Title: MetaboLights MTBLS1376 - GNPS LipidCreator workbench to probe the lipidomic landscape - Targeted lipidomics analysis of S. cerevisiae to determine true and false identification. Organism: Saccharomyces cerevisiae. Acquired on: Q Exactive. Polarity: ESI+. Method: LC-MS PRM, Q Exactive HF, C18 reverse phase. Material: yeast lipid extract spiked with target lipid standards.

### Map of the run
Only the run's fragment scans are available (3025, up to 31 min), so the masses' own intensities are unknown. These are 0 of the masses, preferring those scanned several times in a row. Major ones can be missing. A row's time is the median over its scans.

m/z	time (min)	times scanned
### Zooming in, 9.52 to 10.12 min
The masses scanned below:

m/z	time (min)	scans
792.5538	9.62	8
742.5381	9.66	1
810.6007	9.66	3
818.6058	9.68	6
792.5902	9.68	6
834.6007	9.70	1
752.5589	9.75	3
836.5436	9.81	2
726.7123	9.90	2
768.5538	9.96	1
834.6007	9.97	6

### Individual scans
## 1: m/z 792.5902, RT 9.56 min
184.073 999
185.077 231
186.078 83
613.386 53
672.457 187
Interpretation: Level 3: PC O-38:6 | C46H82NO7P | [M+H]+. Only the total of carbons and double bonds is known.

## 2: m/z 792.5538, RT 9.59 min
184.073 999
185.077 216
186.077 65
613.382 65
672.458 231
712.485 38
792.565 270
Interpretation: Ion formula C45H79NO8P+; adduct and structure open. Class: Glycerophospholipids.

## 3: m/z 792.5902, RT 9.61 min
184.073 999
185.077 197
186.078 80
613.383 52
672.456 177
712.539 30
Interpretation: Level 3: PC O-38:6 | C46H82NO7P | [M+H]+.

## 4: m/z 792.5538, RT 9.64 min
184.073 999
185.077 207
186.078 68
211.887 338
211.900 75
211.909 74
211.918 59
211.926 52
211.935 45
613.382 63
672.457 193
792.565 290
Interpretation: Tentative composition C45H79NO8P+. Class: Glycerophospholipids.

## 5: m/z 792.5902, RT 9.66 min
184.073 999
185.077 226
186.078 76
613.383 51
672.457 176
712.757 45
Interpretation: ether phosphatidylcholine; PC O-38:6; C46H82NO7P; [M+H]+. Only the total of carbons and double bonds is known.

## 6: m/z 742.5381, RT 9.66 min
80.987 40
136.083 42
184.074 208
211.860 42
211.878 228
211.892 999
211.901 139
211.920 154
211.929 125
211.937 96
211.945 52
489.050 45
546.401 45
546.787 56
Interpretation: Tentative composition C41H77NO8P+. Some main peaks are unassigned, so the spectrum may be mixed.

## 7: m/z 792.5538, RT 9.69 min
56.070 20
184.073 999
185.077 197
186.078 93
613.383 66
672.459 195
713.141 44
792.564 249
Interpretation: Ion formula C45H79NO8P+; adduct and structure open. Class: Glycerophospholipids.
Peak assignments: 672.459 C36H67NO8P+ (loss of C9H12); 792.564 C45H79NO8P+ (precursor)

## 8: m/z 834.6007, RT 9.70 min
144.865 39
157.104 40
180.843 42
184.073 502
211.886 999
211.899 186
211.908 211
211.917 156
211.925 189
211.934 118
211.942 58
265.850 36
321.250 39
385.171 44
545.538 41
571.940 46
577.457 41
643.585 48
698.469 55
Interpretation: Fragments are those of a phosphatidylcholine. Mass fits PC 40:6, C48H84NO8P, as [M+H]+.

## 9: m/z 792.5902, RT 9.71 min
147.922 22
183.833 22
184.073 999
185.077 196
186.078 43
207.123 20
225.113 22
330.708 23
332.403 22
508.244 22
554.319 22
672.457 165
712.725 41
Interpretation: Lipid: PC O-38:6 (C46H82NO7P, [M+H]+). Only the total of carbons and double bonds is known.

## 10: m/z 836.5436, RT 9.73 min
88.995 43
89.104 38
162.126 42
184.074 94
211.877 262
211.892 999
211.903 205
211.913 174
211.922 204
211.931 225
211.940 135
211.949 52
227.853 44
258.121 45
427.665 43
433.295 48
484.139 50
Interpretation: Tentative composition C46H79NO10P+. This scan alone may not settle the call. Some main peaks are unassigned, so the spectrum may be mixed.

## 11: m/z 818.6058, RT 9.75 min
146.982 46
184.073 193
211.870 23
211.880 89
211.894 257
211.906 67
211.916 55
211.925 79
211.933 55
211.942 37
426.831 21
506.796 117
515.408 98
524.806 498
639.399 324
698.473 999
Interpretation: Tentative composition C48H85NO7P+. Some main peaks are unassigned, so the spectrum may be mixed.

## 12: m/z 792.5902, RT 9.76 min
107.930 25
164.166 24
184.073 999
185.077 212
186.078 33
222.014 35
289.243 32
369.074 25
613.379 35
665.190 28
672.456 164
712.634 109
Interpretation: ether phosphatidylcholine; PC O-38:6; C46H82NO7P; [M+H]+.

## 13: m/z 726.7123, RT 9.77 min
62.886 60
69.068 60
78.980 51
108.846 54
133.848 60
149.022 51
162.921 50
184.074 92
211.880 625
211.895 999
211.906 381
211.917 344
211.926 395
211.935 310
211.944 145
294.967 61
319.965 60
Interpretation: Tentative composition C49H92NO2+. This scan alone may not settle the call. Some main peaks are unassigned, so the spectrum may be mixed.

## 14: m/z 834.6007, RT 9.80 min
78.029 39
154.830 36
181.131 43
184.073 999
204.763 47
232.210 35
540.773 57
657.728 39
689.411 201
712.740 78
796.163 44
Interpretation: Fragments are those of a phosphatidylcholine. Mass fits PC 40:6, C48H84NO8P, as [M+H]+.

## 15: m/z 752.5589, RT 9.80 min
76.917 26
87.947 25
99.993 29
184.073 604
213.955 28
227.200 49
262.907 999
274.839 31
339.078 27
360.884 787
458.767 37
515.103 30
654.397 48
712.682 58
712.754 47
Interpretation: Tentative composition C43H79NO7P+. This scan alone may not settle the call. Some main peaks are unassigned, so the spectrum may be mixed.

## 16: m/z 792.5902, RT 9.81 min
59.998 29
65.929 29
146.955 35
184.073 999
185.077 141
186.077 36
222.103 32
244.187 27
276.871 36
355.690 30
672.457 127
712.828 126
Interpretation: ether phosphatidylcholine; PC O-38:6; C46H82NO7P; [M+H]+. Only the total of carbons and double bonds is known.

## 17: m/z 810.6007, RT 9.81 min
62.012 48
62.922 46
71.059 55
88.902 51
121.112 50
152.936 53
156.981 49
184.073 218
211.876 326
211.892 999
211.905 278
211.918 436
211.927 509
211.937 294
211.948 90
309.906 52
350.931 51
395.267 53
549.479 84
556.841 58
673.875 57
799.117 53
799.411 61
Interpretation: Ion formula C46H85NO8P+; adduct and structure open. Some main peaks are unassigned, so the spectrum may be mixed.

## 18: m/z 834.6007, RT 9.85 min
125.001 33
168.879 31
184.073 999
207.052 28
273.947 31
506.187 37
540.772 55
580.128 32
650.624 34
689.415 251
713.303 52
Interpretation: PC 40:6, C48H84NO8P, [M+H]+; phosphatidylcholine by its class-specific fragments. Only the total of carbons and double bonds is known.

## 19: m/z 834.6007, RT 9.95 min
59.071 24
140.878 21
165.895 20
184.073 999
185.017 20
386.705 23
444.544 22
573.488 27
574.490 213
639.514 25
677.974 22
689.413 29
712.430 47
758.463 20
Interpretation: Lipid: PC 40:6 (C48H84NO8P, [M+H]+). Only the total of carbons and double bonds is known.

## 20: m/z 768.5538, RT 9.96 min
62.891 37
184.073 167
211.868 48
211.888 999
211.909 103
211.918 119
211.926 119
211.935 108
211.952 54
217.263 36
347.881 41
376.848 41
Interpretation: Tentative composition C43H79NO8P+. Some main peaks are unassigned, so the spectrum may be mixed.

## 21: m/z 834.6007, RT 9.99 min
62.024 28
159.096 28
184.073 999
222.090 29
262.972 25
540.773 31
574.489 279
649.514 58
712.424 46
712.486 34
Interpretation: [M+H]+ of PC 40:6, C48H84NO8P (rule-based lipid annotation). Sum composition; the individual chains are not resolved.

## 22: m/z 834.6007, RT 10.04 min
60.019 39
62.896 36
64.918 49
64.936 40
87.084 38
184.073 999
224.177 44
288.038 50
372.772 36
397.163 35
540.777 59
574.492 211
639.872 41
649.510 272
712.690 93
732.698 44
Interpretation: Level 3: PC 40:6 | C48H84NO8P | [M+H]+. Sum composition; the individual chains are not resolved.

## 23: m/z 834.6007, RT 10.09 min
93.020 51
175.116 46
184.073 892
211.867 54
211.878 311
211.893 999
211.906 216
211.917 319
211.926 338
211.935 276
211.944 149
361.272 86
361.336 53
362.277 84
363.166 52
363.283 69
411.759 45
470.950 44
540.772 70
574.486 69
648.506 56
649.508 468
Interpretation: PC 40:6, C48H84NO8P, [M+H]+; phosphatidylcholine by its class-specific fragments.
Peak assignments: 649.508 C42H67NO4+•

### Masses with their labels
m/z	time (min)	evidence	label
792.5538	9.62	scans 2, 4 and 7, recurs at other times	C45H79NO8P+ (perhaps background, or a peak's tail)
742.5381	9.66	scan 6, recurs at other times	tentatively C41H77NO8P+ (the spectrum may be mixed) (perhaps background, or a peak's tail)
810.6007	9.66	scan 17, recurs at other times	probably C46H85NO8P+ (the spectrum may be mixed) (perhaps background, or a peak's tail)
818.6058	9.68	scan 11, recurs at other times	tentatively C48H85NO7P+ (the spectrum may be mixed) (perhaps background, or a peak's tail)
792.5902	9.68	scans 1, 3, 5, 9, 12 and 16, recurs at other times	PC O-38:6, C46H82NO7P [M+H]+ (perhaps background, or a peak's tail)
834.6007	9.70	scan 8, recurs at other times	PC 40:6, C48H84NO8P [M+H]+ (perhaps background, or a peak's tail)
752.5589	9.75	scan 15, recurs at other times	tentatively C43H79NO7P+ (the spectrum may be mixed) (perhaps background, or a peak's tail)
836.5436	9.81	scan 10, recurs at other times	tentatively C46H79NO10P+ (the spectrum may be mixed) (perhaps background, or a peak's tail)
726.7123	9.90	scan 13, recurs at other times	tentatively C49H92NO2+ (the spectrum may be mixed) (perhaps background, or a peak's tail)
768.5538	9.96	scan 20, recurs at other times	tentatively C43H79NO8P+ (the spectrum may be mixed) (perhaps background, or a peak's tail)
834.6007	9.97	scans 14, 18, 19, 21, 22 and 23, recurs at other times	PC 40:6, C48H84NO8P [M+H]+ (perhaps background, or a peak's tail)